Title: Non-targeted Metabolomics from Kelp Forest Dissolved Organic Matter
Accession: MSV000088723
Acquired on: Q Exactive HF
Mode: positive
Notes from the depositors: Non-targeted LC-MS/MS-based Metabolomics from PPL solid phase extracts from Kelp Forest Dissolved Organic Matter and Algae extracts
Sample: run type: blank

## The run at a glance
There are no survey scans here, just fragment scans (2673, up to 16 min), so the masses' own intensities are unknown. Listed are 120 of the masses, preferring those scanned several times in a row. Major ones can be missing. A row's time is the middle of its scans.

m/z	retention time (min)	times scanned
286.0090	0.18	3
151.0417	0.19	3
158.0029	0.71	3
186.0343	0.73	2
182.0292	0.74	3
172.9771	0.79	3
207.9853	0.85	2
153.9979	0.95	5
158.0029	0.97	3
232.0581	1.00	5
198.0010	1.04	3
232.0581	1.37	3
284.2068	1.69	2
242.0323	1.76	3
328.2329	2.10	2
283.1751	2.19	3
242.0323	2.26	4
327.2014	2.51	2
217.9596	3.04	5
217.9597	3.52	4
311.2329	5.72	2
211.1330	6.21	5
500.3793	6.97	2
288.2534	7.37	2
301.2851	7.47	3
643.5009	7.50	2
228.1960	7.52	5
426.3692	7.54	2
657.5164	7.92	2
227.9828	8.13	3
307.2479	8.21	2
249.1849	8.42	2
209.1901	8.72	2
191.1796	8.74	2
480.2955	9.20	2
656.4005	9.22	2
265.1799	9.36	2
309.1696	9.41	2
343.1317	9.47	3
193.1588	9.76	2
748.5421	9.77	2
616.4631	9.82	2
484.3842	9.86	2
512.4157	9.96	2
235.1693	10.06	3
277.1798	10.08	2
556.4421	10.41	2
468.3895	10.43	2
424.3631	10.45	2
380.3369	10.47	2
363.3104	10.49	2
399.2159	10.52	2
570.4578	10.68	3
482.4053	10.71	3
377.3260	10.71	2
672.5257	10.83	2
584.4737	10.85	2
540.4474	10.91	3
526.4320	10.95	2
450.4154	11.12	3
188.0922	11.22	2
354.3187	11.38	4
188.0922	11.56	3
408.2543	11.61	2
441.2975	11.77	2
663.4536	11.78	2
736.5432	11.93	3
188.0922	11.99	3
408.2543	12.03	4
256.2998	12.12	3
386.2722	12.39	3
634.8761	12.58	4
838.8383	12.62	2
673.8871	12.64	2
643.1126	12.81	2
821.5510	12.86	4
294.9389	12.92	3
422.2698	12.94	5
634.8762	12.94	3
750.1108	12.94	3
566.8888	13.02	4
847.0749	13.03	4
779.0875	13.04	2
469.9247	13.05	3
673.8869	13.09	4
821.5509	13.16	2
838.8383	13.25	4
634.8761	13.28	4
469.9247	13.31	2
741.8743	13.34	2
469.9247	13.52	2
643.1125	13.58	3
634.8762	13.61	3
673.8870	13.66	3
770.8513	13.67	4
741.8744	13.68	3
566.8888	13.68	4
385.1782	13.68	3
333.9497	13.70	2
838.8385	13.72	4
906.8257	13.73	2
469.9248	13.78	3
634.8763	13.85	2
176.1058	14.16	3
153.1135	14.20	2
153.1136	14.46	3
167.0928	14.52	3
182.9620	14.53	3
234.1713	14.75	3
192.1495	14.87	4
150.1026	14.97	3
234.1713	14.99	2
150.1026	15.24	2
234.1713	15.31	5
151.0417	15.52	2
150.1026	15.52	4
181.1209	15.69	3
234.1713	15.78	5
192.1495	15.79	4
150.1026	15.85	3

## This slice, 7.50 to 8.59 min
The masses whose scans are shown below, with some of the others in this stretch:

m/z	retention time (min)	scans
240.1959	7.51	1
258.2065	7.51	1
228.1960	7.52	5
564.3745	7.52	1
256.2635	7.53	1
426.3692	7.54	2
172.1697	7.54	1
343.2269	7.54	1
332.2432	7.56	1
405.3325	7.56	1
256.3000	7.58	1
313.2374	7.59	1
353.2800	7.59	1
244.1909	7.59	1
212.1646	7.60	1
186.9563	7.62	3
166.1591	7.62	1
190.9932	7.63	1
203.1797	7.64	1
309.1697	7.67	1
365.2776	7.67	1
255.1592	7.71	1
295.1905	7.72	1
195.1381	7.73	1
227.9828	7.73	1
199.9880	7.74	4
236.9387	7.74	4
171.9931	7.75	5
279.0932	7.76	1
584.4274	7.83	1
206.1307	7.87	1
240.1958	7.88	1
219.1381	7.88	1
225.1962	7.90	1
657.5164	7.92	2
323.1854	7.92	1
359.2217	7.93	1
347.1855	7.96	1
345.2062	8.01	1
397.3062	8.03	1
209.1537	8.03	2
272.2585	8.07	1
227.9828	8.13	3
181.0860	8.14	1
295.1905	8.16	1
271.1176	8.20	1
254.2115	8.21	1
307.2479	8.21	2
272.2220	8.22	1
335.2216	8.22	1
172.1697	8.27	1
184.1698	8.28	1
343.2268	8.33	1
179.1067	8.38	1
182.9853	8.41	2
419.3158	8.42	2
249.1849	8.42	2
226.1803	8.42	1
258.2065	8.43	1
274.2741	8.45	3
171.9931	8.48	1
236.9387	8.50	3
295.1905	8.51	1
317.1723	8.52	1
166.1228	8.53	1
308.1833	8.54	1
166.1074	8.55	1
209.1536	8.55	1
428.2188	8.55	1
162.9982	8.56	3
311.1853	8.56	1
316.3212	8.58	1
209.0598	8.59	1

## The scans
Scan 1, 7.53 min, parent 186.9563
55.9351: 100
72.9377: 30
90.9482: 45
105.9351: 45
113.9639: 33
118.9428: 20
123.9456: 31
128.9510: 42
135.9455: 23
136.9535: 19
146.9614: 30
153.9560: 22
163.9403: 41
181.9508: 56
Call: Likely inorganic or metal-containing ion. (p = 0.80)

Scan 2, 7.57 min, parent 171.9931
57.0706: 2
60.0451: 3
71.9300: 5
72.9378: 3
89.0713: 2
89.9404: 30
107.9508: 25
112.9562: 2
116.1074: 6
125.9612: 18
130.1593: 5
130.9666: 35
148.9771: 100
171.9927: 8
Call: Likely inorganic or metal-containing ion. (p = 0.80)

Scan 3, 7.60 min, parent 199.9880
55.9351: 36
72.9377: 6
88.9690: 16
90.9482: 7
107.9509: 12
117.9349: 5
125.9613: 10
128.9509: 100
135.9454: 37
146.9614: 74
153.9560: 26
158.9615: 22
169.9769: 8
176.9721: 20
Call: Likely inorganic or metal-containing ion. (p = 0.80)

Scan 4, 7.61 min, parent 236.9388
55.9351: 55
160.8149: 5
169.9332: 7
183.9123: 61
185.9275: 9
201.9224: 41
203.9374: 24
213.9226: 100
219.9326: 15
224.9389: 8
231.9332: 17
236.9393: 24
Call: Likely inorganic or metal-containing ion. (p = 0.80)

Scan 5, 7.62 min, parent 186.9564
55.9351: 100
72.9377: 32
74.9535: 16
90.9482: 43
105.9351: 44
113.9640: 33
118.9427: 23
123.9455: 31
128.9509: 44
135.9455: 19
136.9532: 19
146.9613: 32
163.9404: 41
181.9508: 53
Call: Likely inorganic or metal-containing ion. (p = 0.80)

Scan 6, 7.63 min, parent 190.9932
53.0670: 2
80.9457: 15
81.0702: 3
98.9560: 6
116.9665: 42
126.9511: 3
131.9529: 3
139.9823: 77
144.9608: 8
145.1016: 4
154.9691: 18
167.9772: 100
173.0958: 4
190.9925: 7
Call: Likely inorganic or metal-containing ion. (p = 0.80)

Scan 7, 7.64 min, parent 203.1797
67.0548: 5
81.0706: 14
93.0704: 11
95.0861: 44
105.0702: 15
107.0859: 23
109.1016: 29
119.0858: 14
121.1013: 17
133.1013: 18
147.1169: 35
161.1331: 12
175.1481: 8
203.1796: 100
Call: Ion formula C15H23+; adduct and structure open. (p = 1.00).
Annotated peaks: 203.1796: C15H23+ precursor | 175.1481: C13H19+ (C2H4 lost) | 161.1331: C12H17+ (C3H6 lost) | 147.1169: C11H15+ (C4H8 lost) | 133.1013: C10H13+ (C5H10 lost) | 121.1013: C9H13+ (C6H10 lost) | 119.0858: C9H11+ (C6H12 lost) | 109.1016: C8H13+ (C7H10 lost) | 107.0859: C8H11+ (C7H12 lost) | 105.0702: C8H9+ (C7H14 lost) | 95.0861: C7H11+ | 93.0704: C7H9+ | 81.0706: C6H9+ | 67.0548: C5H7+

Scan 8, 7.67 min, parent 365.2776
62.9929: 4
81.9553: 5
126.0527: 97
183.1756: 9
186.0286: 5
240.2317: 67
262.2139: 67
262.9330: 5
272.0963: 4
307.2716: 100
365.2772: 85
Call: Ion formula C19H38N2NaO3+; adduct and structure open.

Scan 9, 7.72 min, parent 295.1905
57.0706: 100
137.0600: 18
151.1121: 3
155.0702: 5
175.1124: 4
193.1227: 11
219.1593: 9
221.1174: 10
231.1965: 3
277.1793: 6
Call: [M+H]+ of C17H26O4; a weak lead is CC(C)(C)C1=CC(O)(CCC(=O)O)C=C(C(C)(C)C)C1=O or something close to it. (p = 0.56).
Possible structures for C17H26O4 [M+H]+ (probability): 0.24 CC(C)(C)C1=CC(O)(CCC(=O)O)C=C(C(C)(C)C)C1=O | 0.76 not listed
Annotated peaks: 221.1174: C13H17O3+ (C4H10O lost) | 219.1593: C11H23O4+ (C6H4 lost) | 193.1227: C12H17O2+ | 155.0702: C8H11O3+ | 137.0600: C8H9O2+ | 57.0706: C4H9+

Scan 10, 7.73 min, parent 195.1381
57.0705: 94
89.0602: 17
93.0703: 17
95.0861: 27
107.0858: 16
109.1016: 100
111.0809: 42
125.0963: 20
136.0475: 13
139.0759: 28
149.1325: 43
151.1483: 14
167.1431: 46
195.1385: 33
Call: Ion formula C12H19O2+; adduct and structure open. (p = 1.00).
Annotated peaks: 195.1385: C12H19O2+ precursor | 167.1431: C11H19O+ (CO lost) | 151.1483: C11H19+ (CO2 lost) | 149.1325: C11H17+ (CH2O2 lost) | 139.0759: C8H11O2+ (C4H8 lost) | 125.0963: C8H13O+ (C4H6O lost) | 111.0809: C7H11O+ (C5H8O lost) | 109.1016: C8H13+ (C4H6O2 lost) | 107.0858: C8H11+ (C4H8O2 lost) | 95.0861: C7H11+ | 93.0703: C7H9+ | 57.0705: C4H9+

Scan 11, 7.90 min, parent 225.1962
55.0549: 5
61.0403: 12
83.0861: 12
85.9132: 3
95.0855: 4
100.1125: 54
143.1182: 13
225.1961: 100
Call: [M+H]+ of C13H24N2O: Dicyclohexylurea, O=C(NC1CCCCC1)NC1CCCCC1. (p = 0.99). Class: Organic carbonic acids and derivatives.
Possible structures for C13H24N2O [M+H]+ (probability): 0.99 Dicyclohexylurea, O=C(NC1CCCCC1)NC1CCCCC1 | 0.01 not listed
Annotated peaks: 225.1961: C13H25N2O+ precursor | 143.1182: C7H15N2O+ (C6H10 lost) | 100.1125: C6H14N+ | 95.0855: C7H11+ | 83.0861: C6H11+ | 55.0549: C4H7+

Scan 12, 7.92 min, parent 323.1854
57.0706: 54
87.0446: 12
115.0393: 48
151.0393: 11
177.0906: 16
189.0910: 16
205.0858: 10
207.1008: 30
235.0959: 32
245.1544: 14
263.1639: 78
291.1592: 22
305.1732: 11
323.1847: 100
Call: C18H27O5+; most likely C18H26O5 as [M+H]+. No structure assigned. (p = 0.88).
Annotated peaks: 323.1847: C18H27O5+ precursor | 291.1592: C17H23O4+ (CH4O lost) | 245.1544: C16H21O2+ (C2H6O3 lost) | 205.0858: C12H13O3+ | 189.0910: C12H13O2+ | 177.0906: C11H13O2+ | 151.0393: C8H7O3+ | 115.0393: C5H7O3+ | 87.0446: C4H7O2+ | 57.0706: C4H9+

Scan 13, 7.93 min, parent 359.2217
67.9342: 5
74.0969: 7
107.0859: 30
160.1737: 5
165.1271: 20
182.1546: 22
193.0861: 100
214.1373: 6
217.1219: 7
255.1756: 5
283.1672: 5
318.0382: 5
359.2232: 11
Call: Ion formula C22H31O4+; adduct and structure open. (p = 1.00).
Annotated peaks: 359.2232: C22H31O4+ precursor | 255.1756: C18H23O+ | 193.0861: C11H13O3+ | 165.1271: C11H17O+ | 107.0859: C8H11+

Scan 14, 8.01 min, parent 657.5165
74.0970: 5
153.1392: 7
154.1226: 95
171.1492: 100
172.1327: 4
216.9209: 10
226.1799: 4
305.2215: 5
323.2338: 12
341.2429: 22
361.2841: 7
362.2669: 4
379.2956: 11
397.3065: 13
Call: Low-mass fragments fit 171.1492 C9H19N2O+, 154.1226 C9H16NO+, 153.1392 C9H17N2+, 74.0970 C4H12N+. No confident formula. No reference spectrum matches.

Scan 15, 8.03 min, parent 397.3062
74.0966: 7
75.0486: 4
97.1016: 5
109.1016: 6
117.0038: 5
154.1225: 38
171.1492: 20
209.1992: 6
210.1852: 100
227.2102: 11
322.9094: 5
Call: Ion formula C22H41N2O4+; adduct and structure open. (p = 0.97).
Annotated peaks: 210.1852: C13H24NO+ | 171.1492: C9H19N2O+ | 154.1225: C9H16NO+ | 109.1016: C8H13+ | 97.1016: C7H13+ | 74.0966: C4H12N+

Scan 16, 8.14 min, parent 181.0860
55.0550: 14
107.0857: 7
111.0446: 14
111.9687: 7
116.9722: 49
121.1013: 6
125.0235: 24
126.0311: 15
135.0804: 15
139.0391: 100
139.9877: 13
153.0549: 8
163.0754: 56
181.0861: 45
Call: C10H13O3+; most likely C10H12O3 as [M+H]+. No structure assigned. (p = 0.84).
Annotated peaks: 181.0861: C10H13O3+ precursor | 163.0754: C10H11O2+ (H2O lost) | 153.0549: C8H9O3+ (C2H4 lost) | 139.0391: C7H7O3+ (C3H6 lost) | 135.0804: C9H11O+ (CH2O2 lost) | 126.0311: C6H6O3+• | 125.0235: C6H5O3+ (C4H8 lost) | 111.0446: C6H7O2+ (C4H6O lost) | 107.0857: C8H11+ (C2H2O3 lost) | 55.0550: C4H7+

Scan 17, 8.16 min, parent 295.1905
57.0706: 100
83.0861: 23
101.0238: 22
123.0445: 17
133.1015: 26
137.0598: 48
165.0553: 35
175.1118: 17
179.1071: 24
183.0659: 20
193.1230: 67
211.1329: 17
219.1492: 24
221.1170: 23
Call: Ion formula C17H27O4+; adduct and structure open. (p = 0.99).
Possible structures for C17H26O4 [M+H]+ (probability): 0.14 CC(C)(C)C1=CC(O)(CCC(=O)O)C=C(C(C)(C)C)C1=O | 0.86 not listed
Annotated peaks: 221.1170: C13H17O3+ (C4H10O lost) | 211.1329: C12H19O3+ (C5H8O lost) | 193.1230: C12H17O2+ | 183.0659: C9H11O4+ | 179.1071: C11H15O2+ | 175.1118: C12H15O+ | 165.0553: C9H9O3+ | 137.0598: C8H9O2+ | 133.1015: C10H13+ | 123.0445: C7H7O2+ | 101.0238: C4H5O3+ | 83.0861: C6H11+ | 57.0706: C4H9+

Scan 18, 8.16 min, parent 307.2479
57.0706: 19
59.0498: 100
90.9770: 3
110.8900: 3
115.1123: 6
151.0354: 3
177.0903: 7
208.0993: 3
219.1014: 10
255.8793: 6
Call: C16H35O5+; most likely C16H34O5 as [M+H]+. No structure assigned. (p = 0.96). Class: Organooxygen compounds.
Annotated peaks: 115.1123: C7H15O+ | 59.0498: C3H7O+ | 57.0706: C4H9+

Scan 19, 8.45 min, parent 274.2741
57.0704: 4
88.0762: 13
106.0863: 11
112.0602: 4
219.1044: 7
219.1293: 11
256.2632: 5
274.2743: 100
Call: [M+H]+ of C16H35NO2; a weak lead is Lauryldiethanolamine, CCCCCCCCCCCCN(CCO)CCO or something close to it. (p = 0.61).
Annotated peaks: 274.2743: C16H36NO2+ precursor | 106.0863: C4H12NO2+ | 88.0762: C4H10NO+ | 57.0704: C4H9+

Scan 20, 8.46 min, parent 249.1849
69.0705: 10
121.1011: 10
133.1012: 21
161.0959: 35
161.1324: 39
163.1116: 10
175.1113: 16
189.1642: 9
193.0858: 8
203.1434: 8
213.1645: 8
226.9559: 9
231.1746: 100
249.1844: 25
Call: C16H25O2+; most likely C16H24O2 as [M+H]+. No structure assigned. (p = 0.80).
Annotated peaks: 249.1844: C16H25O2+ precursor | 231.1746: C16H23O+ (H2O lost) | 213.1645: C16H21+ (2 H2O lost) | 203.1434: C14H19O+ (C2H6O lost) | 189.1642: C14H21+ (C2H4O2 lost) | 175.1113: C12H15O+ (C4H10O lost) | 163.1116: C11H15O+ (C5H10O lost) | 161.1324: C12H17+ (C4H8O2 lost) | 161.0959: C11H13O+ (C5H12O lost) | 133.1012: C10H13+ | 121.1011: C9H13+ | 69.0705: C5H9+

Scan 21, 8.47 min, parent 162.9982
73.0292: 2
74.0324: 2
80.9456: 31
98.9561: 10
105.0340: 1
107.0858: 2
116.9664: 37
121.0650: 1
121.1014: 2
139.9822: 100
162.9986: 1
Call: Likely inorganic or metal-containing ion. (p = 0.80)

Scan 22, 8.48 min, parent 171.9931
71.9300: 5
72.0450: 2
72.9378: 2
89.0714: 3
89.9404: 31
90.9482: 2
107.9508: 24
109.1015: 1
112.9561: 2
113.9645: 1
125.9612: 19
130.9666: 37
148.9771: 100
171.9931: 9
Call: Likely inorganic or metal-containing ion. (p = 0.80)

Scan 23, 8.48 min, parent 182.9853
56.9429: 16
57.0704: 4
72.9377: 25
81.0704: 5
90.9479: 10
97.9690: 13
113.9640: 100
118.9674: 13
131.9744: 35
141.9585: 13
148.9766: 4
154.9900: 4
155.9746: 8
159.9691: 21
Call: Likely inorganic or metal-containing ion. (p = 0.80)

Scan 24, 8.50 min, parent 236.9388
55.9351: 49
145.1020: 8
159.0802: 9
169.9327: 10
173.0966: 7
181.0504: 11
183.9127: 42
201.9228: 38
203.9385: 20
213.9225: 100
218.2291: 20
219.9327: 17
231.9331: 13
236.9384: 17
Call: Likely inorganic or metal-containing ion. (p = 0.80)

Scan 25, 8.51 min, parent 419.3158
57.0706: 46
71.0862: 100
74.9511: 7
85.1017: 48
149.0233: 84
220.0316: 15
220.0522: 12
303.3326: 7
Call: C26H43O4+; most likely C26H42O4 as [M+H]+. No structure assigned. (p = 0.97). Class: Benzene and substituted derivatives.
Annotated peaks: 149.0233: C8H5O3+ | 85.1017: C6H13+ | 71.0862: C5H11+ | 57.0706: C4H9+

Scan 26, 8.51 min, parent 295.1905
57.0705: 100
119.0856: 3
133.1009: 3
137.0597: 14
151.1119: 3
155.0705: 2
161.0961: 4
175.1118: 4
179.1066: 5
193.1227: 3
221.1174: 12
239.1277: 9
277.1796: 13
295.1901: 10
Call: Ion formula C17H27O4+; adduct and structure open. (p = 1.00).
Annotated peaks: 295.1901: C17H27O4+ precursor | 239.1277: C13H19O4+ (C4H8 lost) | 221.1174: C13H17O3+ (C4H10O lost) | 179.1066: C11H15O2+ | 137.0597: C8H9O2+ | 57.0705: C4H9+

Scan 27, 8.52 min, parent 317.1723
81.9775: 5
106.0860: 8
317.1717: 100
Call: Ion formula C17H26NaO4+; adduct and structure open. This ion alone may not settle the call.

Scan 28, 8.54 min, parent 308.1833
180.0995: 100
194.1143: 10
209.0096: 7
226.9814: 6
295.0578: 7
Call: Ion formula probably C15H27NNaO4+. (p = 0.83).
Annotated peaks: 180.0995: C8H15NNaO2+

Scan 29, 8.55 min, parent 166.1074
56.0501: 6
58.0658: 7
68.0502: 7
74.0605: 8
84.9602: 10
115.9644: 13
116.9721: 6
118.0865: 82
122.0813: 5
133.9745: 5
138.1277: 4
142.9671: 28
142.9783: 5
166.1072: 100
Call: Ion formula C6H16NO4+; adduct and structure open. (p = 0.93).
Possible structures for C6H15NO4 [M+H]+ (probability): 0.48 2-hydroxy-N,N-bis(2-hydroxyethyl)ethanamine oxide, [O-][N+](CCO)(CCO)CCO | 0.52 not listed
Annotated peaks: 166.1072: C6H16NO4+ precursor | 122.0813: C4H12NO3+ (C2H4O lost) | 118.0865: C5H12NO2+ (CH4O2 lost) | 74.0605: C3H8NO+ (C3H8O3 lost) | 68.0502: C4H6N+ | 58.0658: C3H8N+ | 56.0501: C3H6N+

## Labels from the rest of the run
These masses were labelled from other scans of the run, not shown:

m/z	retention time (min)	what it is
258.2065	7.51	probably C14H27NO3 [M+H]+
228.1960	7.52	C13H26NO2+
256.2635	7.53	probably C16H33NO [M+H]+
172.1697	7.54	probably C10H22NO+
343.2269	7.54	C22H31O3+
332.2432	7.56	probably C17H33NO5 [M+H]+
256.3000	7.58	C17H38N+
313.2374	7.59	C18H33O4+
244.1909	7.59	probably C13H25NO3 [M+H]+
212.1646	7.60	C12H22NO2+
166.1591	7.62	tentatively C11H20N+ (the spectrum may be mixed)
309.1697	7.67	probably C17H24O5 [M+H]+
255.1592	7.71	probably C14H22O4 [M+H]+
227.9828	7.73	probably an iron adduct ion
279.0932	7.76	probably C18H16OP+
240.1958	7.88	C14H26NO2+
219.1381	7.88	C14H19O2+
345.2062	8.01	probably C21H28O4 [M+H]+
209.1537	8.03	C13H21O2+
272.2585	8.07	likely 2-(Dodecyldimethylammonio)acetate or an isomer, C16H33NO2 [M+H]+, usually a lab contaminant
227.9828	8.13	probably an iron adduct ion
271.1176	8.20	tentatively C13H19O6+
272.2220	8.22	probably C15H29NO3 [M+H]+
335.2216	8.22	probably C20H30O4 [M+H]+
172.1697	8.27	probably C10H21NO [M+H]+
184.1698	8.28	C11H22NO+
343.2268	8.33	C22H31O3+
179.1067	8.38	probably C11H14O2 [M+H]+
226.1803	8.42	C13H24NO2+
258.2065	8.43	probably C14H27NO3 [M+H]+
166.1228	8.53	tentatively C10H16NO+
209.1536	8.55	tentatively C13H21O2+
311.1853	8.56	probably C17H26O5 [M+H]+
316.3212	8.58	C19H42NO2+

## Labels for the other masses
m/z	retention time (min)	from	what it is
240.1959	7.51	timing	probably [M+H-H2O]+ of the molecule that gives 258.2065 (C14H27NO3)
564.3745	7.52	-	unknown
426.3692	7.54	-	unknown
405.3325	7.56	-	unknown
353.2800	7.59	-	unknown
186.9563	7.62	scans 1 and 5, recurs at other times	probably an inorganic or metal-containing ion (perhaps background, or a peak's tail)
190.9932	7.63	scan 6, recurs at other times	probably an inorganic or metal-containing ion (perhaps background, or a peak's tail)
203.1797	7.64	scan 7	C15H23+
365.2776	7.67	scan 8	probably C19H38N2NaO3+
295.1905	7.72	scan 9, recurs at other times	tentatively CC(C)(C)C1=CC(O)(CCC(=O)O)C=C(C(C)(C)C)C1=O or an isomer, C17H26O4 [M+H]+, usually a lab contaminant (perhaps background, or a peak's tail)
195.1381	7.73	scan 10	C12H19O2+
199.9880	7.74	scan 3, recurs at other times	probably an inorganic or metal-containing ion (perhaps background, or a peak's tail)
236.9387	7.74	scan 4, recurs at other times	probably an inorganic or metal-containing ion (perhaps background, or a peak's tail)
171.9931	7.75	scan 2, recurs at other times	probably an inorganic or metal-containing ion (perhaps background, or a peak's tail)
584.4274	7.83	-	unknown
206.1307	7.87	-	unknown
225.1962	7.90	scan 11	Dicyclohexylurea, C13H24N2O [M+H]+, usually a lab contaminant
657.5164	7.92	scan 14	unknown
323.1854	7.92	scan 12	probably C18H26O5 [M+H]+
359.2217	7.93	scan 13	C22H31O4+
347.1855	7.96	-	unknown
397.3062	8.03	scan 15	C22H41N2O4+
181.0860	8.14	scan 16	probably C10H12O3 [M+H]+
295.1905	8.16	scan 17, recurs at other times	C17H27O4+ (perhaps background, or a peak's tail)
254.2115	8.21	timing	probably [M+H-H2O]+ of the molecule that gives 272.2220 (C15H29NO3)
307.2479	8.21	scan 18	probably C16H34O5 [M+H]+
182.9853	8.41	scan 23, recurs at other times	probably an inorganic or metal-containing ion (perhaps background, or a peak's tail)
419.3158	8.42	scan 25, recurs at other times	probably C26H42O4 [M+H]+ (perhaps background, or a peak's tail)
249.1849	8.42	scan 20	probably C16H24O2 [M+H]+
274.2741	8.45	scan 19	tentatively Lauryldiethanolamine or an isomer, C16H35NO2 [M+H]+, usually a lab contaminant
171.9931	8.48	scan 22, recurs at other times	probably an inorganic or metal-containing ion (perhaps background, or a peak's tail)
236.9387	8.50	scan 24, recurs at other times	probably an inorganic or metal-containing ion (perhaps background, or a peak's tail)
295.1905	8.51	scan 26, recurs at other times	C17H27O4+ (perhaps background, or a peak's tail)
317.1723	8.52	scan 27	probably C17H26NaO4+
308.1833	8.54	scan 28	tentatively C15H27NNaO4+
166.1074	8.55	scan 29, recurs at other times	C6H16NO4+ (perhaps background, or a peak's tail)
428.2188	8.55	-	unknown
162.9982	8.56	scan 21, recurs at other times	probably an inorganic or metal-containing ion (perhaps background, or a peak's tail)
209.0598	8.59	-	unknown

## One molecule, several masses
- At 7.51 min, 2 masses probably come from one molecule, C14H27NO3: 258.2065 [M+H]+ and 240.1959 [M+H-H2O]+.
- At 8.22 min, 2 masses probably come from one molecule, C15H29NO3: 272.2220 [M+H]+ and 254.2115 [M+H-H2O]+.